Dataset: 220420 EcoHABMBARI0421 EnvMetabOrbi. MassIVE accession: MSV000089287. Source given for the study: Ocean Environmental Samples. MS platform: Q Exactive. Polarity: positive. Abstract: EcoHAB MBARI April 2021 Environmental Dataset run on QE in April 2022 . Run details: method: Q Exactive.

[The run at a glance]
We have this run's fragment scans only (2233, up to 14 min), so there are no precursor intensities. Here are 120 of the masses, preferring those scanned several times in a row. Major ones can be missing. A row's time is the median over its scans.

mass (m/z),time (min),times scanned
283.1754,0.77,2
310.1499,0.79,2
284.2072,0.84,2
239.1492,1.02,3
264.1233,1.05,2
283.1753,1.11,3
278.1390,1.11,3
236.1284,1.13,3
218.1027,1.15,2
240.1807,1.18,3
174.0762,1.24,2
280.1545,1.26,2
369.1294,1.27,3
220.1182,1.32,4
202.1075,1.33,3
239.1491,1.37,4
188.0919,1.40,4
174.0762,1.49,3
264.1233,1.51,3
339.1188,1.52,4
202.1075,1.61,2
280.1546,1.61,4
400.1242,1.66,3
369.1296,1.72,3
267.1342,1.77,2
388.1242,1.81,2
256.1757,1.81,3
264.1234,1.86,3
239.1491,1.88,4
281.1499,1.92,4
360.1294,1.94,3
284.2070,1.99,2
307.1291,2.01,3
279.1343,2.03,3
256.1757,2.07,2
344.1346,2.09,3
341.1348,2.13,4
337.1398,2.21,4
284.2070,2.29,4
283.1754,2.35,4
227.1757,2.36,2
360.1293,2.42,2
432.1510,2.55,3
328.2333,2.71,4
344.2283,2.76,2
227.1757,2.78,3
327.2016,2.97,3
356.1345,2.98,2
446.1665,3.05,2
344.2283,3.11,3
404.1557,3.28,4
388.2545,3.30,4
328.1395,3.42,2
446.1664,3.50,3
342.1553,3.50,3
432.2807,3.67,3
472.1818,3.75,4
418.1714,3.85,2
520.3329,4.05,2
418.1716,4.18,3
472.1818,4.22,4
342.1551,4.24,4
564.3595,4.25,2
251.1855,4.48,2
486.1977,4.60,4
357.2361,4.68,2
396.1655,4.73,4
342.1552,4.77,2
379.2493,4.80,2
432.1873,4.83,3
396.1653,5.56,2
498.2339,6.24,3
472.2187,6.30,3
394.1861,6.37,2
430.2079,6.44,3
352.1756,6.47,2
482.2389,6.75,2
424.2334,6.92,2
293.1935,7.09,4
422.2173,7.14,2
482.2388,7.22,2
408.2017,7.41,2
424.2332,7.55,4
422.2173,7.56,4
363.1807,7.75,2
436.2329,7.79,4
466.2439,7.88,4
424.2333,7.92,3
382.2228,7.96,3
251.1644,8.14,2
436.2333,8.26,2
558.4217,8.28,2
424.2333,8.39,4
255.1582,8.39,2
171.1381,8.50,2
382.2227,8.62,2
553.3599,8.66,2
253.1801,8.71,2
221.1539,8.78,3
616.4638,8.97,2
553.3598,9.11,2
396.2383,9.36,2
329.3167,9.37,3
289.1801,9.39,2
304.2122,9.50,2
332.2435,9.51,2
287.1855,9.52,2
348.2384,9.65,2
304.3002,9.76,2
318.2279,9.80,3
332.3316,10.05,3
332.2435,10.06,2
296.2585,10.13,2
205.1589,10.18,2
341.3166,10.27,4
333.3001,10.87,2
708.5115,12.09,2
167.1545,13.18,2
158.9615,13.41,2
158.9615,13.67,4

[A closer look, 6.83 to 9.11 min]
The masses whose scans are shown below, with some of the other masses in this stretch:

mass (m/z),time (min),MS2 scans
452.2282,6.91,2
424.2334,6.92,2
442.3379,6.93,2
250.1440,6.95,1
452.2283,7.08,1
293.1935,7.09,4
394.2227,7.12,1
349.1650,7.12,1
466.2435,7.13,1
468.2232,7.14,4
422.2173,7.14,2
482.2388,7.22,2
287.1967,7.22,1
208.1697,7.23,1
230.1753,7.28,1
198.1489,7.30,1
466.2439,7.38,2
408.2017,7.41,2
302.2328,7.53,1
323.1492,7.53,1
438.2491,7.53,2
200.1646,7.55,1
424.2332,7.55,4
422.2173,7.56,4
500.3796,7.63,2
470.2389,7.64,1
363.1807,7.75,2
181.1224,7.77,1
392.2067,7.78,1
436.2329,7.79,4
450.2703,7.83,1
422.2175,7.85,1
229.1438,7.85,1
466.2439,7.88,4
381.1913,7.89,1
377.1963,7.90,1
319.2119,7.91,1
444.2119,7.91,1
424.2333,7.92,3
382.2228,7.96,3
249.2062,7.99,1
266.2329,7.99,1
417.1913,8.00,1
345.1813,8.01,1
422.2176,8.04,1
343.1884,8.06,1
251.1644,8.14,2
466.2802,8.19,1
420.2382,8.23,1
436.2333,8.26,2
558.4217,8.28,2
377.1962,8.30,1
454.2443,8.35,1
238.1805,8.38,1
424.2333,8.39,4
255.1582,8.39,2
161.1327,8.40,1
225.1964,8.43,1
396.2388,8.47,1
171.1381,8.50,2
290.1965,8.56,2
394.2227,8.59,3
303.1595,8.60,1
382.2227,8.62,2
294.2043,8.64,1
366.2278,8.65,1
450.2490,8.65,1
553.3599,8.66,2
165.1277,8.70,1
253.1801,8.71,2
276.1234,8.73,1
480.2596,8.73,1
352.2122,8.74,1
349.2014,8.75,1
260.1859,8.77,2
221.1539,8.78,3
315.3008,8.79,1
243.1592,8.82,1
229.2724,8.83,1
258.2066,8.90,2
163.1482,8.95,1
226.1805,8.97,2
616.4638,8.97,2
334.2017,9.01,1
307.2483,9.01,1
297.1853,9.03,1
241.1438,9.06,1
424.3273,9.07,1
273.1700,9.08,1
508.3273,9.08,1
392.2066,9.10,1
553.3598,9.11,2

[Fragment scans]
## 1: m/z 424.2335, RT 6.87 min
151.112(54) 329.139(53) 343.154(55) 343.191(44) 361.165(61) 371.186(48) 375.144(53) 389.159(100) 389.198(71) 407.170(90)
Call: Ion C22H34NO7+, likely [M+NH4]+ of C22H30O7; structure open. Estimated probability 0.87.
Peaks:
  m/z 151.112 C10H15O+
  m/z 329.139 C19H21O5+
  m/z 343.154 C20H23O5+
  m/z 343.191 C21H27O4+
  m/z 361.165 C20H25O6+
  m/z 371.186 C22H27O5+ (loss of 2 H2O + NH3)
  m/z 389.198 C22H29O6+ (loss of H2O + NH3)

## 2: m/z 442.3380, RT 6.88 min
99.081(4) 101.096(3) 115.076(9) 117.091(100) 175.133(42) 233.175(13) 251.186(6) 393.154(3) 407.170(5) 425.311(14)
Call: Likely PPG (7), CC(O)COC(C)COC(C)COC(C)COC(C)COC(C)COC(C)CO (C21H44O8, [M+NH4]+). Estimated probability 0.74. Likely class: Organooxygen compounds.
Candidates for C21H44O8 [M+NH4]+, with the chance of each:
  PPG (7), CC(O)COC(C)COC(C)COC(C)COC(C)COC(C)COC(C)CO 0.74
  CC(O)COCC(C)OCC(C)OCC(C)OCC(C)OCC(C)OCC(C)O 0.04
  not listed 0.22
Peaks:
  m/z 115.076 C6H11O2+
  m/z 117.091 C6H13O2+
  m/z 175.133 C9H19O3+
  m/z 233.175 C12H25O4+
  m/z 251.186 C12H27O5+ (loss of C9H21NO3)
  m/z 425.311 C21H45O8+ (loss of NH3)

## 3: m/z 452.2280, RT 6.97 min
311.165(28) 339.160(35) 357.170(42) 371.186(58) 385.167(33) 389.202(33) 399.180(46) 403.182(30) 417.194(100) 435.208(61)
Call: Ion C23H34NO8+, likely [M+NH4]+ of C23H30O8; structure open. Estimated probability 0.95.
Peaks:
  m/z 311.165 C20H23O3+
  m/z 339.160 C21H23O4+
  m/z 357.170 C21H25O5+
  m/z 371.186 C22H27O5+
  m/z 399.180 C23H27O6+ (loss of 2 H2O + NH3)

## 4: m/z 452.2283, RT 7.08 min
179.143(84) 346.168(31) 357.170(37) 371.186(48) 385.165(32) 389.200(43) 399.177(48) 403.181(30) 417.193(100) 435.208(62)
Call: Ion C23H34NO8+, likely [M+NH4]+ of C23H30O8; structure open.

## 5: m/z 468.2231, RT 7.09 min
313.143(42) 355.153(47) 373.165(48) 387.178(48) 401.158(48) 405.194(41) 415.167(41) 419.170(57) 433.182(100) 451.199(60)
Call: Ion formula probably C23H34NO9+. A better scan would help confirm this.

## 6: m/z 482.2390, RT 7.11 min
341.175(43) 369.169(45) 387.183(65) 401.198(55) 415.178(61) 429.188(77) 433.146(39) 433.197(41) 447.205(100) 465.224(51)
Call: Ion C24H36NO9+, likely [M+NH4]+ of C24H32O9; structure open.

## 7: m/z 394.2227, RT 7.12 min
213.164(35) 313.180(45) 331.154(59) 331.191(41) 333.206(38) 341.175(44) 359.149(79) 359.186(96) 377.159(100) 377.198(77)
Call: Ion C21H32NO6+, likely [M+NH4]+ of C21H28O6; structure open. Estimated probability 0.95.
Peaks:
  m/z 213.164 C16H21+ (loss of C5H11NO6)
  m/z 313.180 C20H25O3+
  m/z 331.154 C19H23O5+
  m/z 331.191 C20H27O4+ (loss of CH5NO2)
  m/z 333.206 C20H29O4+ (loss of CH3NO2)
  m/z 341.175 C21H25O4+ (loss of 2 H2O + NH3)
  m/z 359.186 C21H27O5+ (loss of H2O + NH3)
  m/z 377.198 C21H29O6+ (loss of NH3)

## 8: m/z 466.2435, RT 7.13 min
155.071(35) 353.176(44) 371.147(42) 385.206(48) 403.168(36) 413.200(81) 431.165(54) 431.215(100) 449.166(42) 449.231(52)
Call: Ion C24H36NO8+, likely [M+NH4]+ of C24H32O8; structure open.

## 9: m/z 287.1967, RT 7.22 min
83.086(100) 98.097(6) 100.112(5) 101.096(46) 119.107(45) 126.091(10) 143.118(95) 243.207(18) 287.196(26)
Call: Ion C14H27N2O4+, likely [M+H]+ of C14H26N2O4; structure open. Estimated probability 0.71.
Peaks:
  m/z 83.086 C6H11+
  m/z 98.097 C6H12N+ (loss of C8H15NO4)
  m/z 100.112 C6H14N+ (loss of C8H13NO4)
  m/z 101.096 C6H13O+ (loss of C8H14N2O3)
  m/z 119.107 C6H15O2+ (loss of C8H12N2O2)
  m/z 126.091 C7H12NO+ (loss of C7H15NO3)
  m/z 143.118 C7H15N2O+ (loss of C7H12O3)
  m/z 243.207 C13H27N2O2+ (loss of CO2)
  m/z 287.196 precursor

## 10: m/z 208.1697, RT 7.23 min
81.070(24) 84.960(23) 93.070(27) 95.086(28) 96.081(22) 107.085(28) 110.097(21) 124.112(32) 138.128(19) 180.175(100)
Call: The ion is C13H22NO+. Estimated probability 0.99.
Candidates for C13H23NO2 [M+H-H2O]+, with the chance of each:
  12-cyanododecanoic acid, N#CCCCCCCCCCCCC(=O)O 0.22
  not listed 0.78
Peaks:
  m/z 81.070 C6H9+ (loss of C7H13NO)
  m/z 93.070 C7H9+ (loss of C6H13NO)
  m/z 95.086 C7H11+ (loss of C6H11NO)
  m/z 96.081 C6H10N+ (loss of C7H12O)
  m/z 107.085 C8H11+ (loss of C5H11NO)
  m/z 110.097 C7H12N+ (loss of C6H10O)
  m/z 124.112 C8H14N+ (loss of C5H8O)
  m/z 138.128 C9H16N+ (loss of C4H6O)
  m/z 180.175 C12H22N+ (loss of CO)

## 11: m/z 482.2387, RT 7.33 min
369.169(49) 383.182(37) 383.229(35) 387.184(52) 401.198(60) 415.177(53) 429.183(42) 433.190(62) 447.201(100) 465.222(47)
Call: Ion C24H36NO9+, likely [M+NH4]+ of C24H32O9; structure open. Estimated probability 0.93.
Peaks:
  m/z 369.169 C22H25O5+
  m/z 401.198 C23H29O6+
  m/z 415.177 C23H27O7+
  m/z 447.201 C24H31O8+ (loss of H2O + NH3)

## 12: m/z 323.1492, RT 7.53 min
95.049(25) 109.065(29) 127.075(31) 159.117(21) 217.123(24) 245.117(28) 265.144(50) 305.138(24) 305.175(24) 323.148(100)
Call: Ion C17H23O6+, likely [M+H]+ of C17H22O6; structure open. Estimated probability 0.84.
Peaks:
  m/z 95.049 C6H7O+
  m/z 109.065 C7H9O+
  m/z 127.075 C7H11O2+ (loss of C10H12O4)
  m/z 159.117 C12H15+ (loss of C5H8O6)
  m/z 217.123 C14H17O2+ (loss of C3H6O4)
  m/z 245.117 C15H17O3+ (loss of C2H6O3)
  m/z 265.144 C15H21O4+ (loss of C2H2O2)
  m/z 305.138 C17H21O5+ (loss of H2O)
  m/z 323.148 precursor

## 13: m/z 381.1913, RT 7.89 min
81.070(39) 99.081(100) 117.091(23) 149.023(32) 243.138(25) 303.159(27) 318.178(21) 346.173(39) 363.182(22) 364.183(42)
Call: The ion is C20H29O7+. Another ion of the same compound would help confirm this. Estimated probability 0.94.
Peaks:
  m/z 81.070 C6H9+
  m/z 99.081 C6H11O+
  m/z 117.091 C6H13O2+
  m/z 149.023 C8H5O3+
  m/z 243.138 C16H19O2+ (loss of C4H10O5)
  m/z 303.159 C18H23O4+ (loss of C2H6O3)
  m/z 363.182 C20H27O6+ (loss of H2O)

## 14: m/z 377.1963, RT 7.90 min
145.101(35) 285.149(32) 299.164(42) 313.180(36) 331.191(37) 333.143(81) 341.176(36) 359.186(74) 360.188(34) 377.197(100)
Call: Ion C21H29O6+, likely [M+H]+ of C21H28O6; structure open. Estimated probability 0.88.
Peaks:
  m/z 145.101 C11H13+
  m/z 285.149 C18H21O3+ (loss of C3H8O3)
  m/z 299.164 C19H23O3+ (loss of C2H6O3)
  m/z 313.180 C20H25O3+ (loss of CH2O2 + H2O)
  m/z 331.191 C20H27O4+ (loss of CH2O2)
  m/z 341.176 C21H25O4+ (loss of 2 H2O)
  m/z 359.186 C21H27O5+ (loss of H2O)
  m/z 377.197 precursor

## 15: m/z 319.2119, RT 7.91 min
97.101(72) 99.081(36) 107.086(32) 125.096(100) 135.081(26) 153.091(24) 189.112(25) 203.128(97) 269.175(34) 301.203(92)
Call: Ion C16H31O6+, likely [M+H]+ of C16H30O6; structure open. Estimated probability 0.98. Likely class: Fatty Acyls.
Peaks:
  m/z 97.101 C7H13+
  m/z 99.081 C6H11O+
  m/z 107.086 C8H11+
  m/z 125.096 C8H13O+ (loss of C8H18O5)
  m/z 135.081 C9H11O+
  m/z 153.091 C9H13O2+
  m/z 189.112 C9H17O4+ (loss of C7H14O2)
  m/z 203.128 C10H19O4+ (loss of C6H12O2)
  m/z 269.175 C15H25O4+

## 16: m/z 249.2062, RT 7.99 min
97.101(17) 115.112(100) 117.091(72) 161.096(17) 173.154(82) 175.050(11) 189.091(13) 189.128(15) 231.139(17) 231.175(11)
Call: Ion C13H29O4+, likely [M+H]+ of C13H28O4; structure open. Estimated probability 0.98. Likely class: Organooxygen compounds.
Peaks:
  m/z 97.101 C7H13+
  m/z 115.112 C7H15O+ (loss of C6H14O3)
  m/z 117.091 C6H13O2+ (loss of C7H16O2)
  m/z 173.154 C10H21O2+ (loss of C3H8O2)

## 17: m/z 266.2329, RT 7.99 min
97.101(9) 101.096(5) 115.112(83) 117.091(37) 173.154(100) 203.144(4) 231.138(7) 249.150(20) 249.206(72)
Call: Elutes with scan 16, and together they fit one molecule, C13H28O4, as [M+H]+ there and [M+NH4]+ here. [M+NH4]+ of C13H28O4; best candidate, uncertain: Tri(propylene glycol) butyl ether, CCCCOCC(C)OCC(C)OCC(C)O. Estimated probability 0.69.
Candidates for C13H28O4 [M+NH4]+, with the chance of each:
  Tri(propylene glycol) butyl ether, CCCCOCC(C)OCC(C)OCC(C)O 0.69
  3-[3-(3-butoxypropoxy)propoxy]propan-1-ol, CCCCOCCCOCCCOCCCO 0.08
  not listed 0.23
Peaks:
  m/z 97.101 C7H13+
  m/z 101.096 C6H13O+
  m/z 115.112 C7H15O+
  m/z 117.091 C6H13O2+
  m/z 173.154 C10H21O2+
  m/z 249.206 C13H29O4+ (loss of NH3)

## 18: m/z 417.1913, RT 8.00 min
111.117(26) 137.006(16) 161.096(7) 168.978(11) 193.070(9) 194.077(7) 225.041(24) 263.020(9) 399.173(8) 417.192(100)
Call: The ion is C23H29O7+. Possibly formed in the source. Estimated probability 0.96.
Peaks:
  m/z 111.117 C8H15+
  m/z 161.096 C11H13O+
  m/z 417.192 precursor

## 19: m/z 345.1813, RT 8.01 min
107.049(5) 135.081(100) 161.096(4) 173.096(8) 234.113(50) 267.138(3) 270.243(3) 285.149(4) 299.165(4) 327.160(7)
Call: The ion is C19H25N2O4+. Estimated probability 0.97.
Peaks:
  m/z 107.049 C7H7O+
  m/z 135.081 C9H11O+
  m/z 173.096 C12H13O+ (loss of C7H12N2O3)
  m/z 234.113 C13H16NO3+ (loss of C6H9NO)

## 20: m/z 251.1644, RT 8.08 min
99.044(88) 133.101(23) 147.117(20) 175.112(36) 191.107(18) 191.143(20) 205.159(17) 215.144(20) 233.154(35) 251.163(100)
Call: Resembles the [M+H]+ spectrum of Damsin (C=C1C(=O)OC2C1CCC(C)C1CCC(=O)C12C, m/z 249.1485); the precursor differs by +H2. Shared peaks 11, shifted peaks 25. Ion C15H23O3+, neutral C15H22O3. The link is tentative.
Peaks:
  m/z 133.101 C10H13+ (loss of C5H10O3)
  m/z 147.117 C11H15+ (loss of C4H8O3)
  m/z 175.112 C12H15O+ (loss of C3H8O2)
  m/z 191.107 C12H15O2+ (loss of C3H8O)
  m/z 191.143 C13H19O+ (loss of C2H4O2)
  m/z 205.159 C14H21O+ (loss of CH2O2)
  m/z 215.144 C15H19O+ (loss of 2 H2O)
  m/z 233.154 C15H21O2+ (loss of H2O)
  m/z 251.163 precursor

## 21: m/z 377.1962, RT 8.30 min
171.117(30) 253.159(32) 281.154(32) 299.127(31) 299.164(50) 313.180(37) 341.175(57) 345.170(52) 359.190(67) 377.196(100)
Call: Ion C21H29O6+, likely [M+H]+ of C21H28O6; structure open. Estimated probability 0.85. Likely class: Prenol lipids.
Peaks:
  m/z 171.117 C13H15+
  m/z 253.159 C18H21O+ (loss of C3H8O5)
  m/z 281.154 C19H21O2+
  m/z 299.127 C18H19O4+
  m/z 299.164 C19H23O3+ (loss of C2H6O3)
  m/z 313.180 C20H25O3+ (loss of CH2O2 + H2O)
  m/z 341.175 C21H25O4+ (loss of 2 H2O)
  m/z 345.170 C20H25O5+ (loss of CH4O)
  m/z 377.196 precursor

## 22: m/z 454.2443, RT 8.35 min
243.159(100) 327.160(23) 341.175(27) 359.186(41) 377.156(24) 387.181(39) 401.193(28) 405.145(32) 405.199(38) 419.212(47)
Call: Ion C23H36NO8+, likely [M+NH4]+ of C23H32O8; structure open. Estimated probability 0.95.
Peaks:
  m/z 243.159 C13H23O4+
  m/z 327.160 C20H23O4+
  m/z 341.175 C21H25O4+
  m/z 359.186 C21H27O5+
  m/z 387.181 C22H27O6+

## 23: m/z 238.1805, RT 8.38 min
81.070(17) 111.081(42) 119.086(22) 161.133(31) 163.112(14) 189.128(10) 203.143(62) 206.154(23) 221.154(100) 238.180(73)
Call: The ion is C14H24NO2+. Estimated probability 0.98.
Peaks:
  m/z 81.070 C6H9+ (loss of C8H15NO2)
  m/z 111.081 C7H11O+ (loss of C7H13NO)
  m/z 119.086 C9H11+ (loss of C5H13NO2)
  m/z 161.133 C12H17+ (loss of C2H7NO2)
  m/z 163.112 C11H15O+ (loss of C3H9NO)
  m/z 189.128 C13H17O+
  m/z 203.143 C14H19O+ (loss of H2O + NH3)
  m/z 206.154 C13H20NO+ (loss of CH4O)
  m/z 221.154 C14H21O2+ (loss of NH3)
  m/z 238.180 precursor

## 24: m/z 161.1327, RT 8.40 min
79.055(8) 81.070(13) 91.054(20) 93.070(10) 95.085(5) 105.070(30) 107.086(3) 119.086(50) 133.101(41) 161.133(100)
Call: The ion is C12H17+. Estimated probability 0.99.
Peaks:
  m/z 79.055 C6H7+ (loss of C6H10)
  m/z 81.070 C6H9+ (loss of C6H8)
  m/z 91.054 C7H7+ (loss of C5H10)
  m/z 93.070 C7H9+ (loss of C5H8)
  m/z 95.085 C7H11+ (loss of C5H6)
  m/z 105.070 C8H9+ (loss of C4H8)
  m/z 107.086 C8H11+ (loss of C4H6)
  m/z 119.086 C9H11+ (loss of C3H6)
  m/z 133.101 C10H13+ (loss of C2H4)
  m/z 161.133 precursor

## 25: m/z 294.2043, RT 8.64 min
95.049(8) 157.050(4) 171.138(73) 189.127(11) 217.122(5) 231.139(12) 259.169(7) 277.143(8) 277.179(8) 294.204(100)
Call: Ion C15H29NNaO3+, likely [M+Na]+ of C15H29NO3; structure open. Another ion of the same compound would help confirm this. Estimated probability 0.92.
Peaks:
  m/z 95.049 C6H7O+
  m/z 171.138 C10H19O2+ (loss of C5H10NNaO)
  m/z 189.127 C13H17O+
  m/z 294.204 precursor

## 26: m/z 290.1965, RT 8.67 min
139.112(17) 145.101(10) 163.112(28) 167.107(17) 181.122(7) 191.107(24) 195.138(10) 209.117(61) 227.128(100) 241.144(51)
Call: The ion is C14H28NO5+. Estimated probability 1.00.
Peaks:
  m/z 139.112 C9H15O+ (loss of C5H13NO4)
  m/z 145.101 C11H13+
  m/z 163.112 C11H15O+
  m/z 181.122 C11H17O2+
  m/z 191.107 C12H15O2+
  m/z 195.138 C12H19O2+
  m/z 209.117 C12H17O3+
  m/z 227.128 C12H19O4+
  m/z 241.144 C13H21O4+

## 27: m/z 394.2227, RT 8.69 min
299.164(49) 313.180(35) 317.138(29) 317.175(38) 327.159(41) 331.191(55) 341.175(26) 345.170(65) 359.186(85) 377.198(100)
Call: Ion C21H32NO6+, likely [M+NH4]+ of C21H28O6; structure open. Estimated probability 0.98.
Peaks:
  m/z 299.164 C19H23O3+
  m/z 313.180 C20H25O3+
  m/z 317.175 C19H25O4+ (loss of C2H7NO2)
  m/z 327.159 C20H23O4+
  m/z 331.191 C20H27O4+ (loss of CH5NO2)
  m/z 341.175 C21H25O4+ (loss of 2 H2O + NH3)
  m/z 345.170 C20H25O5+
  m/z 359.186 C21H27O5+ (loss of H2O + NH3)

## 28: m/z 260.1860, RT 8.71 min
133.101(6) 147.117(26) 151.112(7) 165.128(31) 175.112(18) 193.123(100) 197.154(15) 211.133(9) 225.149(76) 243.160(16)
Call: The ion is C13H26NO4+. Estimated probability 1.00.
Peaks:
  m/z 133.101 C10H13+
  m/z 147.117 C11H15+
  m/z 151.112 C10H15O+
  m/z 165.128 C11H17O+
  m/z 175.112 C12H15O+
  m/z 193.123 C12H17O2+
  m/z 197.154 C12H21O2+ (loss of CH5NO2)
  m/z 211.133 C12H19O3+
  m/z 225.149 C13H21O3+ (loss of H2O + NH3)
  m/z 243.160 C13H23O4+ (loss of NH3)

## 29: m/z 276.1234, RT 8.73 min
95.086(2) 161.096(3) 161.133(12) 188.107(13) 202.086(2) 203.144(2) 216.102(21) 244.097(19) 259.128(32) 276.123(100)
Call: The ion is C15H18NO4+. Estimated probability 0.99.
Peaks:
  m/z 95.086 C7H11+ (loss of C8H7NO4)
  m/z 161.096 C11H13O+ (loss of C4H5NO3)
  m/z 161.133 C12H17+ (loss of C3HNO4)
  m/z 188.107 C12H14NO+ (loss of C3H4O3)
  m/z 202.086 C12H12NO2+ (loss of C3H6O2)
  m/z 216.102 C13H14NO2+ (loss of C2H4O2)
  m/z 244.097 C14H14NO3+ (loss of CH4O)
  m/z 276.123 precursor

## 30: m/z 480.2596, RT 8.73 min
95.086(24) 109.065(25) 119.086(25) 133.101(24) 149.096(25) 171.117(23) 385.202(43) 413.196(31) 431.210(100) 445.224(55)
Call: Ion formula probably C25H38NO8+. Estimated probability 0.89.
Peaks:
  m/z 95.086 C7H11+
  m/z 109.065 C7H9O+
  m/z 119.086 C9H11+
  m/z 133.101 C10H13+
  m/z 149.096 C10H13O+
  m/z 171.117 C13H15+
  m/z 385.202 C23H29O5+
  m/z 413.196 C24H29O6+
  m/z 445.224 C25H33O7+ (loss of H2O + NH3)

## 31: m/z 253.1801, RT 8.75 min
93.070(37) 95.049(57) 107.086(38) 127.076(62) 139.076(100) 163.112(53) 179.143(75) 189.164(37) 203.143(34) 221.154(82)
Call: The ion is C15H25O3+. Estimated probability 1.00.
Peaks:
  m/z 93.070 C7H9+ (loss of C8H16O3)
  m/z 95.049 C6H7O+ (loss of C9H18O2)
  m/z 107.086 C8H11+ (loss of C7H14O3)
  m/z 127.076 C7H11O2+ (loss of C8H14O)
  m/z 139.076 C8H11O2+ (loss of C7H14O)
  m/z 163.112 C11H15O+ (loss of C4H10O2)
  m/z 179.143 C12H19O+ (loss of C3H6O2)
  m/z 189.164 C14H21+ (loss of CH2O2 + H2O)
  m/z 203.143 C14H19O+
  m/z 221.154 C14H21O2+ (loss of CH4O)

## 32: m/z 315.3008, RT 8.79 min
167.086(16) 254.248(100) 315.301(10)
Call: Ion C18H39N2O2+, likely [M+H]+ of C18H38N2O2; structure open. Estimated probability 0.95.
Peaks:
  m/z 254.248 C16H32NO+ (loss of C2H7NO)
  m/z 315.301 precursor

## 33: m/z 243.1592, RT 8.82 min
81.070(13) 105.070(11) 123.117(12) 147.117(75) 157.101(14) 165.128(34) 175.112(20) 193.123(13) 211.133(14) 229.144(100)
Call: A weak lead: FA 12:2;O2 methyl ester, C13H22O4, [M+H]+. Estimated probability 0.55.
Peaks:
  m/z 81.070 C6H9+ (loss of C7H14O4)
  m/z 105.070 C8H9+
  m/z 123.117 C9H15+ (loss of C4H8O4)
  m/z 147.117 C11H15+
  m/z 157.101 C12H13+
  m/z 165.128 C11H17O+ (loss of C2H6O3)
  m/z 175.112 C12H15O+
  m/z 193.123 C12H17O2+
  m/z 211.133 C12H19O3+ (loss of CH4O)
  m/z 229.144 C12H21O4+ (loss of CH2)

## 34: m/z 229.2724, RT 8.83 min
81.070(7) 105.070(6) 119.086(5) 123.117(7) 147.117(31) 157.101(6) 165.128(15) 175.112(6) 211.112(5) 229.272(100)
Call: No confident formula. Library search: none.

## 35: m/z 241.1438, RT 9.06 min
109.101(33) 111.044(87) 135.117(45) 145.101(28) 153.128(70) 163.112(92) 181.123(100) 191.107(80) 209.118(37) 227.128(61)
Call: Ion C13H21O4+, likely [M+H]+ of C13H20O4; structure open. Estimated probability 0.71.
Candidates for C13H20O4 [M+H]+, with the chance of each:
  methyl 7-(3-hydroxy-5-oxocyclopenten-1-yl)heptanoate, COC(=O)CCCCCCC1=CC(O)CC1=O 0.09
  methyl 7-(2,5-dioxocyclopentyl)heptanoate, COC(=O)CCCCCCC1C(=O)CCC1=O 0.09
  methyl 7-(2-methyl-5-oxo-2H-furan-4-yl)heptanoate, COC(=O)CCCCCCC1=CC(C)OC1=O 0.04
  methyl 7-(4-hydroxy-5-oxocyclopenten-1-yl)heptanoate, COC(=O)CCCCCCC1=CCC(O)C1=O 0.04
  not listed 0.74
Peaks:
  m/z 109.101 C8H13+ (loss of C5H8O4)
  m/z 111.044 C6H7O2+ (loss of C7H14O2)
  m/z 135.117 C10H15+ (loss of C3H6O4)
  m/z 145.101 C11H13+
  m/z 153.128 C10H17O+ (loss of C3H4O3)
  m/z 163.112 C11H15O+ (loss of C2H6O3)
  m/z 181.123 C11H17O2+ (loss of C2H4O2)
  m/z 191.107 C12H15O2+
  m/z 209.118 C12H17O3+ (loss of CH4O)
  m/z 227.128 C12H19O4+ (loss of CH2)

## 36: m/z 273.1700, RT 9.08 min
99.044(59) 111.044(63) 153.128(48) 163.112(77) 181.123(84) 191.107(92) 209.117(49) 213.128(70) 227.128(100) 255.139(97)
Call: Ion formula probably C14H25O5+. Another ion of the same compound would help confirm this. Estimated probability 0.83.
Peaks:
  m/z 99.044 C5H7O2+ (loss of C9H18O3)
  m/z 111.044 C6H7O2+ (loss of C8H18O3)
  m/z 153.128 C10H17O+ (loss of C4H8O4)
  m/z 163.112 C11H15O+
  m/z 181.123 C11H17O2+ (loss of C3H8O3)
  m/z 191.107 C12H15O2+
  m/z 227.128 C12H19O4+ (loss of C2H6O)

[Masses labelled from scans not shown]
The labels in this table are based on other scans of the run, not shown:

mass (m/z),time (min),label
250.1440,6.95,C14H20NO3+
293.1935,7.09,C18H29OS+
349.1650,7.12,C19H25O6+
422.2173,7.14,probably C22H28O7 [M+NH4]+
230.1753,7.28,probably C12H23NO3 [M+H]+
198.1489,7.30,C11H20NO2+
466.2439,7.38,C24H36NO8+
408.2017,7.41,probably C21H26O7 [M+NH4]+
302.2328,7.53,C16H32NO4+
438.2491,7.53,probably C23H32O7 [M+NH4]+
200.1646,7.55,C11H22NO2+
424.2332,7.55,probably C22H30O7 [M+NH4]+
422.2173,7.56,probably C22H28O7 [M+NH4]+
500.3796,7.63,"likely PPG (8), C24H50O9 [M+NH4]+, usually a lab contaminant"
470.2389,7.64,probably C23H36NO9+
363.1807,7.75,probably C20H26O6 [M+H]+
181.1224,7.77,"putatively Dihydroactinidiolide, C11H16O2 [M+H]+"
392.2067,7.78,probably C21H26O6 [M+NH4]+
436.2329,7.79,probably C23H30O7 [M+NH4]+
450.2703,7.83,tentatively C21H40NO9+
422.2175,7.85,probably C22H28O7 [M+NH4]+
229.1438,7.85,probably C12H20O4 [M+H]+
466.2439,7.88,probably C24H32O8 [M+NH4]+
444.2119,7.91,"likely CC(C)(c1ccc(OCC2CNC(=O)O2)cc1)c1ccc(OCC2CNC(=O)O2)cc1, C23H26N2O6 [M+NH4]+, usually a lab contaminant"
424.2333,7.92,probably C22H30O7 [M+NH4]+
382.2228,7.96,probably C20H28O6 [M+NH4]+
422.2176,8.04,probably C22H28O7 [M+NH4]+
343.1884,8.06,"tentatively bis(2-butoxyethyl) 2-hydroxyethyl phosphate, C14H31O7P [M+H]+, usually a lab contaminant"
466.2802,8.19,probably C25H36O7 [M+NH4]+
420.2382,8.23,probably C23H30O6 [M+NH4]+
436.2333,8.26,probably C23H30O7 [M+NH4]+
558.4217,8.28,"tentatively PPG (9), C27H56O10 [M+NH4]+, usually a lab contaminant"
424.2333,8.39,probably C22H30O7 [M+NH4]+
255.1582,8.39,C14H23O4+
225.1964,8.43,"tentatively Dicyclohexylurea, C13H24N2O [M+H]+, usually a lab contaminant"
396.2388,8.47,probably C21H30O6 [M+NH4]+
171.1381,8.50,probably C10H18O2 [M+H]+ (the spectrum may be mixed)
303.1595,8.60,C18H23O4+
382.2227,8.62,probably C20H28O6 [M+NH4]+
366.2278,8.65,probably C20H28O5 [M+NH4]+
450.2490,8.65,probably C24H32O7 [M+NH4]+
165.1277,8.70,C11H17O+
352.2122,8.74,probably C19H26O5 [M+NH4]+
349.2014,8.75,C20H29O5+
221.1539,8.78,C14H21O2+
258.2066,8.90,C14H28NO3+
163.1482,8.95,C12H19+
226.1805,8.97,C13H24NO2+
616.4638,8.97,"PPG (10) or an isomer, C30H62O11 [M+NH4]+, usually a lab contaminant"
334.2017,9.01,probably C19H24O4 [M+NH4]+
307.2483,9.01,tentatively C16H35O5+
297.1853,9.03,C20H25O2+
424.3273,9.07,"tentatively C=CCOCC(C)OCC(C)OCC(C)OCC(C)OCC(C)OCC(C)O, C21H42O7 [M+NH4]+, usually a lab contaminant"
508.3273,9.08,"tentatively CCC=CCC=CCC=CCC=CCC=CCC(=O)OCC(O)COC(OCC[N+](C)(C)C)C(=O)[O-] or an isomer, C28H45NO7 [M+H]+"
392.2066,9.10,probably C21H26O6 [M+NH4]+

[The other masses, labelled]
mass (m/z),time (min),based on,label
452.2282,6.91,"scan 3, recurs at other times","probably C23H30O8 [M+NH4]+ (perhaps background, or a peak's tail)"
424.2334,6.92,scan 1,probably C22H30O7 [M+NH4]+
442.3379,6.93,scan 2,"likely PPG (7), C21H44O8 [M+NH4]+, usually a lab contaminant"
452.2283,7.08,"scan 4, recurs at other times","probably C23H30O8 [M+NH4]+ (perhaps background, or a peak's tail)"
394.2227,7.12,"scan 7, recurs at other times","probably C21H28O6 [M+NH4]+ (perhaps background, or a peak's tail)"
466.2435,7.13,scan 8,probably C24H32O8 [M+NH4]+
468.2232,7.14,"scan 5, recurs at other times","tentatively C23H34NO9+ (perhaps background, or a peak's tail)"
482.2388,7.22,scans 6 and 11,probably C24H32O9 [M+NH4]+
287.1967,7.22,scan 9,probably C14H26N2O4 [M+H]+
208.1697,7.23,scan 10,C13H22NO+
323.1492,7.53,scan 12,probably C17H22O6 [M+H]+
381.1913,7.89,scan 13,probably C20H29O7+
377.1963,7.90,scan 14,probably C21H28O6 [M+H]+
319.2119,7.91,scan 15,probably C16H30O6 [M+H]+
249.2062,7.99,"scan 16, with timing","probably [M+H]+ of the molecule that gives 266.2329 (tentatively Tri(propylene glycol) butyl ether), usually a lab contaminant"
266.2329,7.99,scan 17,"tentatively Tri(propylene glycol) butyl ether, C13H28O4 [M+NH4]+, usually a lab contaminant"
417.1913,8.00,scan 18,probably C23H29O7+
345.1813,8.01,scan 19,C19H25N2O4+
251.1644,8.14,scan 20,probably C15H22O3 [M+H]+
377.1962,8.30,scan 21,probably C21H28O6 [M+H]+
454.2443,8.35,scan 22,probably C23H32O8 [M+NH4]+
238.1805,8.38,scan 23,C14H24NO2+
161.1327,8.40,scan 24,C12H17+
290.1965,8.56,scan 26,C14H28NO5+
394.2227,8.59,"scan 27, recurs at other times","probably C21H28O6 [M+NH4]+ (perhaps background, or a peak's tail)"
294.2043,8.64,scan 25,probably C15H29NO3 [M+Na]+
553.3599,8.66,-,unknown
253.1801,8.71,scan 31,C15H25O3+
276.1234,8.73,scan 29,C15H18NO4+
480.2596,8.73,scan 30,tentatively C25H38NO8+
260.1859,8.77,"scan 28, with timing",probably [M+NH4]+ of the molecule that gives 243.1592 (tentatively FA 12:2;O2 methyl ester)
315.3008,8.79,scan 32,probably C18H38N2O2 [M+H]+
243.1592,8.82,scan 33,"tentatively FA 12:2;O2 methyl ester, C13H22O4 [M+H]+"
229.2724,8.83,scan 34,unknown
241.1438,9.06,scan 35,probably C13H20O4 [M+H]+
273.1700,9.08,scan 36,tentatively C14H25O5+
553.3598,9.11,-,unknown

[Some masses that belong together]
- At 7.99 min, 2 masses probably come from one molecule, tentatively Tri(propylene glycol) butyl ether (C13H28O4), usually a lab contaminant: 266.2329 [M+NH4]+ and 249.2062 [M+H]+.
- At 8.82 min, 2 masses probably come from one molecule, tentatively FA 12:2;O2 methyl ester (C13H22O4): 243.1592 [M+H]+ and 260.1859 [M+NH4]+.